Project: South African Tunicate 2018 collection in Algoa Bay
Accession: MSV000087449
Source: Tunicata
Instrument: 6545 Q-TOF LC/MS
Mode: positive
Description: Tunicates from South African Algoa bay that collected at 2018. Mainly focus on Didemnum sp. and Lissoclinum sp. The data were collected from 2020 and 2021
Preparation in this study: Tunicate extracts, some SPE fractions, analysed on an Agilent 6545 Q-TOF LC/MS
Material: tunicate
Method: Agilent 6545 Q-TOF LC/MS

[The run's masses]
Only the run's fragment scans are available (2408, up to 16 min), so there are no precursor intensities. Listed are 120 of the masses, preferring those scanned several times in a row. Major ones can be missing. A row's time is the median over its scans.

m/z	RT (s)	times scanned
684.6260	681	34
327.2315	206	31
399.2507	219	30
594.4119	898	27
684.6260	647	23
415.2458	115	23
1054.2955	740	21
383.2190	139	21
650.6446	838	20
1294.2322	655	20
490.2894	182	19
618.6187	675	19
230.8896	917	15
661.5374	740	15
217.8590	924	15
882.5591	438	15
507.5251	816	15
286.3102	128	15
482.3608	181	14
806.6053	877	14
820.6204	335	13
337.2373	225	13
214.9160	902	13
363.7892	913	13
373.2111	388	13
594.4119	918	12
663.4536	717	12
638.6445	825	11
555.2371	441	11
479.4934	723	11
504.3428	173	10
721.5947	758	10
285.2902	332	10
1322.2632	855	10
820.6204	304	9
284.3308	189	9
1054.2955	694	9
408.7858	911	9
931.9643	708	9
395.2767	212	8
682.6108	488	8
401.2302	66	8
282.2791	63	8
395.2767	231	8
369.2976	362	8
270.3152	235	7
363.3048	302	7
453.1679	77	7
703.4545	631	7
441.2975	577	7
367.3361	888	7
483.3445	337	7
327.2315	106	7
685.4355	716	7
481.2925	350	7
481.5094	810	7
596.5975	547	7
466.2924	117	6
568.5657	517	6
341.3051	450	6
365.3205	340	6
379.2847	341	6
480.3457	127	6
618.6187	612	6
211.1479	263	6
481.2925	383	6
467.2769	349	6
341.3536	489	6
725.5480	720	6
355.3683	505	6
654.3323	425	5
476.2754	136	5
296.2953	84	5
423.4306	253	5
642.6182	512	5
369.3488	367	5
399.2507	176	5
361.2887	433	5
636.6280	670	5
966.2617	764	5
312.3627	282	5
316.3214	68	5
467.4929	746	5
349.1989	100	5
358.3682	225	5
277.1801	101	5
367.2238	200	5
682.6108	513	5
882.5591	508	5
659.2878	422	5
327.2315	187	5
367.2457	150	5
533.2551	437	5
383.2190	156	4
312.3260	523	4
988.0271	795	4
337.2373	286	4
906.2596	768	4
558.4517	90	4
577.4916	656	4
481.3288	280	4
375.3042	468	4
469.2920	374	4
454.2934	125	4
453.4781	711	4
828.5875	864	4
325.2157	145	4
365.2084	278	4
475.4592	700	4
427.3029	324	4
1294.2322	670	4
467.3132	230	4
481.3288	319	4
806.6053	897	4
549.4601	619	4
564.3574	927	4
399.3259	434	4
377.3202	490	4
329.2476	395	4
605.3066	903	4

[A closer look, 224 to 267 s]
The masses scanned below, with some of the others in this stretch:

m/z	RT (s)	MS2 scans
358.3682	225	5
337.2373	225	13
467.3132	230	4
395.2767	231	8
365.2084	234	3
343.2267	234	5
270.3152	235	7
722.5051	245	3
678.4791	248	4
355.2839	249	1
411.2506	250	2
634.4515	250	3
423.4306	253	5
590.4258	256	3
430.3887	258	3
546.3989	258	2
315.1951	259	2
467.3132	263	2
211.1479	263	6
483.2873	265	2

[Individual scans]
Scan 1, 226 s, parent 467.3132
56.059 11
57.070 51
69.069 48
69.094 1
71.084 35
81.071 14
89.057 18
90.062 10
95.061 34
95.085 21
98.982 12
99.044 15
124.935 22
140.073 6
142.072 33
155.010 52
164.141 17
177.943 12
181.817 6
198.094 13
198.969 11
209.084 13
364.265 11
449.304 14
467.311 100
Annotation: Low-mass fragments fit 99.044 C5H7O2+, 95.085 C7H11+, 95.061 C5H7N2+, 57.070 C4H9+.

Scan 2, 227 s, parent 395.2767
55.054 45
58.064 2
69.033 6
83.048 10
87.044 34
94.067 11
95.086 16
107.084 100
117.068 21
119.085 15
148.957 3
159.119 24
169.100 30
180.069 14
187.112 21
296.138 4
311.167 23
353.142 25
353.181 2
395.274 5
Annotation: Low-mass fragments fit 119.085 C9H11+, 87.044 C4H7O2+, 55.054 C4H7+.

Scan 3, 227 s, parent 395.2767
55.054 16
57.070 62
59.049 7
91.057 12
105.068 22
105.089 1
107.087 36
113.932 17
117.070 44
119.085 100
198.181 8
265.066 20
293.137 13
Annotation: Low-mass fragments fit 119.085 C9H11+, 117.070 C9H9+, 59.049 C3H7O+, 57.070 C4H9+, 55.054 C4H7+.

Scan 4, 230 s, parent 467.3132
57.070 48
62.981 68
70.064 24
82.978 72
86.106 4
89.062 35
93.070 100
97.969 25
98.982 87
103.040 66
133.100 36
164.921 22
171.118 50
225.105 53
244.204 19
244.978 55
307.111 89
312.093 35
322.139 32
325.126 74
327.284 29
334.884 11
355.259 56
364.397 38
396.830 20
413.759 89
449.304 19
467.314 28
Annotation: Low-mass fragments fit 133.100 C10H13+, 93.070 C7H9+, 70.064 C4H8N+, 57.070 C4H9+.

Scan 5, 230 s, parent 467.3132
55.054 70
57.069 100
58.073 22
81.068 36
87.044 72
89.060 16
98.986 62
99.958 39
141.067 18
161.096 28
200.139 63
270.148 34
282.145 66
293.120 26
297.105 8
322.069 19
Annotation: Low-mass fragments fit 89.060 C4H9O2+, 87.044 C4H7O2+, 55.054 C4H7+.

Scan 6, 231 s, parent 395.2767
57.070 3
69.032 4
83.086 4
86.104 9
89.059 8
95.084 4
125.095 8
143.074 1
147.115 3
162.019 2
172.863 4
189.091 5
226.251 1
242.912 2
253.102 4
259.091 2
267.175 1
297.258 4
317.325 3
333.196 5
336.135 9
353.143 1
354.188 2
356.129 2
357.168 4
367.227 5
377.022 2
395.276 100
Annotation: Low-mass fragments fit 89.059 C4H9O2+, 83.086 C6H11+, 57.070 C4H9+.

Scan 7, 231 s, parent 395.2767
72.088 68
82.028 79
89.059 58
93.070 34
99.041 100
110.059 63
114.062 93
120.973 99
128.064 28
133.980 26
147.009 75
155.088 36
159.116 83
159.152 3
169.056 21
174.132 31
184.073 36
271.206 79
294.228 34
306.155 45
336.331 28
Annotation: Low-mass fragments fit 93.070 C7H9+, 89.059 C4H9O2+, 82.028 C4H4NO+.

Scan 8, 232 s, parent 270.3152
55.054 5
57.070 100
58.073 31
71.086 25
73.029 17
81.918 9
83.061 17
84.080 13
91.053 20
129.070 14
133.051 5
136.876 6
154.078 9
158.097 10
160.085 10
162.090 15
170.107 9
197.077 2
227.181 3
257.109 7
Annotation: Ion formula probably C18H40N+.

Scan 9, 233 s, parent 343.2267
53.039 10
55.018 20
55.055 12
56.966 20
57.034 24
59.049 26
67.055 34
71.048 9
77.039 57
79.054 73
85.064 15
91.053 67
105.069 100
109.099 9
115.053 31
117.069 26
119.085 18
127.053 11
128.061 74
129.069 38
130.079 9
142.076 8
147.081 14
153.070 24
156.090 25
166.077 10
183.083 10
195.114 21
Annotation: C22H31O3+; most likely C22H30O3 as [M+H]+. No structure assigned.
Peak assignments:
- 53.039 = C4H5+
- 55.018 = C3H3O+
- 55.055 = C4H7+
- 57.034 = C3H5O+
- 59.049 = C3H7O+
- 67.055 = C5H7+
- 77.039 = C6H5+
- 79.054 = C6H7+
- 85.064 = C5H9O+
- 91.053 = C7H7+
- 105.069 = C8H9+
- 117.069 = C9H9+
- 119.085 = C9H11+
- 128.061 = C10H8+•
- 129.069 = C10H9+
- 147.081 = C10H11O+ (loss of C12H20O2)
- 153.070 = C12H9+ (loss of C10H22O3)

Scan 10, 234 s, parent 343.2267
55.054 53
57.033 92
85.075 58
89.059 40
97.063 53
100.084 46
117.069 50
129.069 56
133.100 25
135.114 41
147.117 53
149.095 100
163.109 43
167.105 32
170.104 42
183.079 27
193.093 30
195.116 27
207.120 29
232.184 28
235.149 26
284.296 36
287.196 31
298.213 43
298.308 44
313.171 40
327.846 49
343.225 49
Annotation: Ion formula probably C22H31O3+. Some main peaks are unassigned, so the spectrum may be mixed.

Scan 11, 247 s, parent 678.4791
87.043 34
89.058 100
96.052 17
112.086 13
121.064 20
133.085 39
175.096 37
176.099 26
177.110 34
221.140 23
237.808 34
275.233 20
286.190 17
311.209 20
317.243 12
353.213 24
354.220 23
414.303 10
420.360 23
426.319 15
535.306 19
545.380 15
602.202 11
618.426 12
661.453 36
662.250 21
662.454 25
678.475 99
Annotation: Ion formula probably C35H68NO11+.

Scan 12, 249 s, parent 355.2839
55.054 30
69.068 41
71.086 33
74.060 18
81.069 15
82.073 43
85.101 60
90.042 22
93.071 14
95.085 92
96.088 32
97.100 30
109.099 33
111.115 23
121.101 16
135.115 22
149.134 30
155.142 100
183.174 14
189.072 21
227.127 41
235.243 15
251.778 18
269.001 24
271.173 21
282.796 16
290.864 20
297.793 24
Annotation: Ion formula probably C21H39O4+.

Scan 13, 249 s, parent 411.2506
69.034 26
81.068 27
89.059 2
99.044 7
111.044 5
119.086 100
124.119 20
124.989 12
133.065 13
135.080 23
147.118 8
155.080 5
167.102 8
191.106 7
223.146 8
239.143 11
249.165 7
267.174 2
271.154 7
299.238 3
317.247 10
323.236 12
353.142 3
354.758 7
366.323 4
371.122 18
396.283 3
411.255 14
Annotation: Ion formula probably C24H36NaO4+.
Peak assignments:
- 69.034 = C4H5O+
- 99.044 = C5H7O2+
- 111.044 = C6H7O2+
- 119.086 = C9H11+
- 133.065 = C9H9O+
- 135.080 = C9H11O+
- 147.118 = C11H15+
- 191.106 = C12H15O2+
- 239.143 = C17H19O+
- 317.247 = C21H33O2+ (loss of C3H3NaO2)
- 411.255 = C24H36NaO4+ precursor

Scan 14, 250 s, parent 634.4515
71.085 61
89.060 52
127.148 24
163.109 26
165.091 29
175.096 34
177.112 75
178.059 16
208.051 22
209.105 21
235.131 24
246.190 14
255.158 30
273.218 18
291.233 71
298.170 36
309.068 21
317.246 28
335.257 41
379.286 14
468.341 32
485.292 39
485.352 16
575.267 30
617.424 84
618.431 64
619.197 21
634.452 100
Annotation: The ion is C33H64NO10+.
Peak assignments:
- 71.085 = C5H11+
- 89.060 = C4H9O2+
- 127.148 = C9H19+
- 165.091 = C10H13O2+
- 175.096 = C8H15O4+
- 177.112 = C8H17O4+
- 208.051 = C14H8O2+•
- 209.105 = C11H15NO3+•
- 255.158 = C14H23O4+
- 291.233 = C19H31O2+
- 298.170 = C23H22+•
- 317.246 = C21H33O2+
- 335.257 = C21H35O3+
- 485.352 = C30H47NO4+•
- 617.424 = C33H61O10+ (loss of NH3)
- 634.452 = C33H64NO10+ precursor

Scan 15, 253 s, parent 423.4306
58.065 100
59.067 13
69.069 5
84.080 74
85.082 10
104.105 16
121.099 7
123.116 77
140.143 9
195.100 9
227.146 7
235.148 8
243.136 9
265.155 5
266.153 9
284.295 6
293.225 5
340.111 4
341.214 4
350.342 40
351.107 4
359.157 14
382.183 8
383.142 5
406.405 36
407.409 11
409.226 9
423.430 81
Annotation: C27H55N2O+; most likely C27H54N2O as [M+H]+. No structure assigned.
Candidates for C27H54N2O [M+H]+, with the chance of each:
- 0.38 N-(2,2,6,6-tetramethylpiperidin-4-yl)octadecanamide, CCCCCCCCCCCCCCCCCC(=O)NC1CC(C)(C)NC(C)(C)C1
- 0.62 something else
Peak assignments:
- 58.065 = C3H8N+
- 69.069 = C5H9+
- 84.080 = C5H10N+
- 123.116 = C9H15+
- 140.143 = C9H18N+
- 284.295 = C18H38NO+ (loss of C9H17N)
- 350.342 = C23H44NO+ (loss of C4H11N)
- 406.405 = C27H52NO+ (loss of NH3)
- 423.430 = C27H55N2O+ precursor

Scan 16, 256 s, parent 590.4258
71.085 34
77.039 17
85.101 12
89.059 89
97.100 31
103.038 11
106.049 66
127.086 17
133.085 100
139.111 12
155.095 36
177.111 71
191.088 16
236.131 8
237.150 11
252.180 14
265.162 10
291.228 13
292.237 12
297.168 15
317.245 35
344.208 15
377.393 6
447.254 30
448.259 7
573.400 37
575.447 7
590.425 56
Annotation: Ion formula probably C31H60NO9+.

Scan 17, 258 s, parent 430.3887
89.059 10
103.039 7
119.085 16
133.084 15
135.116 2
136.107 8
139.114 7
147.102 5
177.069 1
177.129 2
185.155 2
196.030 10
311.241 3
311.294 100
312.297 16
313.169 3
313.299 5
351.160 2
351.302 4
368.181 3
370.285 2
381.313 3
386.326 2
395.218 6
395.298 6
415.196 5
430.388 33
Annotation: Ion formula probably C25H52NO4+.
Peak assignments:
- 103.039 = C4H7O3+
- 119.085 = C9H11+
- 147.102 = C7H15O3+
- 311.294 = C20H39O2+ (loss of C5H13NO2)
- 430.388 = C25H52NO4+ precursor

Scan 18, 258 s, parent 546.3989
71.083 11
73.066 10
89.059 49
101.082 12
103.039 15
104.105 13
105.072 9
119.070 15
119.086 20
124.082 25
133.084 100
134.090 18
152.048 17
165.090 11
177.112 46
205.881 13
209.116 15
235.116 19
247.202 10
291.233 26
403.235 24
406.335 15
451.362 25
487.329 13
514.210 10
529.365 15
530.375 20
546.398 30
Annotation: C29H56NO8+; most likely C29H52O8 as [M+NH4]+. No structure assigned.

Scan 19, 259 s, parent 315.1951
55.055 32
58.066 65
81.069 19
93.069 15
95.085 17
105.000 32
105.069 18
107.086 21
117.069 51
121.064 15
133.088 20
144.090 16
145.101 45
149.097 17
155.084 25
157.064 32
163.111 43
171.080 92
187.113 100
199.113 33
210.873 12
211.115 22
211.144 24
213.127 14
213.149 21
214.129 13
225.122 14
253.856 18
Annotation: The ion is C20H27O3+.

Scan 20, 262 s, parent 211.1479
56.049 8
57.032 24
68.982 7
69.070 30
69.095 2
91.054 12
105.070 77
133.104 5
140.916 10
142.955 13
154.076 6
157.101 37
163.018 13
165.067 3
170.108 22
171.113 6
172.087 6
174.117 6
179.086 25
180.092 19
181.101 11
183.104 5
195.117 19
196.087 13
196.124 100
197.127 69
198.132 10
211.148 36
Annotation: Ion formula probably C16H19+.
Peak assignments:
- 69.070 = C5H9+ (loss of C11H10)
- 91.054 = C7H7+ (loss of C9H12)
- 105.070 = C8H9+ (loss of C8H10)
- 157.101 = C12H13+ (loss of C4H6)
- 170.108 = C13H14+•
- 181.101 = C14H13+ (loss of C2H6)
- 195.117 = C15H15+ (loss of CH4)
- 196.124 = C15H16+•
- 211.148 = C16H19+ precursor

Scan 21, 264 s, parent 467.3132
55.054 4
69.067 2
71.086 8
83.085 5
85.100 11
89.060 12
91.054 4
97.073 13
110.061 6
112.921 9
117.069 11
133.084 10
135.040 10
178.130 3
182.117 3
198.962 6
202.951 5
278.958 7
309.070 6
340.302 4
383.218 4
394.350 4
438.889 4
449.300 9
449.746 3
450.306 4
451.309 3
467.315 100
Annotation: C23H48O7P+; most likely C23H47O7P as [M+H]+. No structure assigned.

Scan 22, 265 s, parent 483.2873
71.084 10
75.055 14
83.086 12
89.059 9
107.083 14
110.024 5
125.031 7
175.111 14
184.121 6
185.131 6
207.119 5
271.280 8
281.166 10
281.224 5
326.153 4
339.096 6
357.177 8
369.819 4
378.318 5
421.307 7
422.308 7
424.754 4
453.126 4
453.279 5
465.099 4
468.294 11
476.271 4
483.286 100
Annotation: Low-mass fragments fit 110.024 C5H4NO2+, 89.059 C4H9O2+, 83.086 C6H11+, 75.055 C2H7N2O+.

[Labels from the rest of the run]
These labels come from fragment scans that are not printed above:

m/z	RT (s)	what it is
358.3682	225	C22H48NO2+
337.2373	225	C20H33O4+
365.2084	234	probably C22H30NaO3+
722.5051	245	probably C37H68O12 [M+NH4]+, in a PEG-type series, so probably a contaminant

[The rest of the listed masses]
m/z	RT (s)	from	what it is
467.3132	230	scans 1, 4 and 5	no label
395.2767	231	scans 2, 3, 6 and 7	no label
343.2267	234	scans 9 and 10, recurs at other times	probably C22H30O3 [M+H]+ (perhaps background, or a peak's tail)
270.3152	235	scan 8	tentatively C18H40N+
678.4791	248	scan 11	tentatively C35H68NO11+, in a PEG-type series, so probably a contaminant
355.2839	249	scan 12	tentatively C21H39O4+
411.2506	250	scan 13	tentatively C24H36NaO4+
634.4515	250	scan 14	C33H64NO10+, in a PEG-type series, so probably a contaminant
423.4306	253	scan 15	probably C27H54N2O [M+H]+
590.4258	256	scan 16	tentatively C31H60NO9+, in a PEG-type series, so probably a contaminant
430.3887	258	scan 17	tentatively C25H52NO4+
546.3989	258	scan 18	probably C29H52O8 [M+NH4]+, in a PEG-type series, so probably a contaminant
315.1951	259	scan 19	probably C20H27O3+
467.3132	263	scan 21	probably C23H47O7P [M+H]+
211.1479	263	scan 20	tentatively C16H19+
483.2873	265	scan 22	no label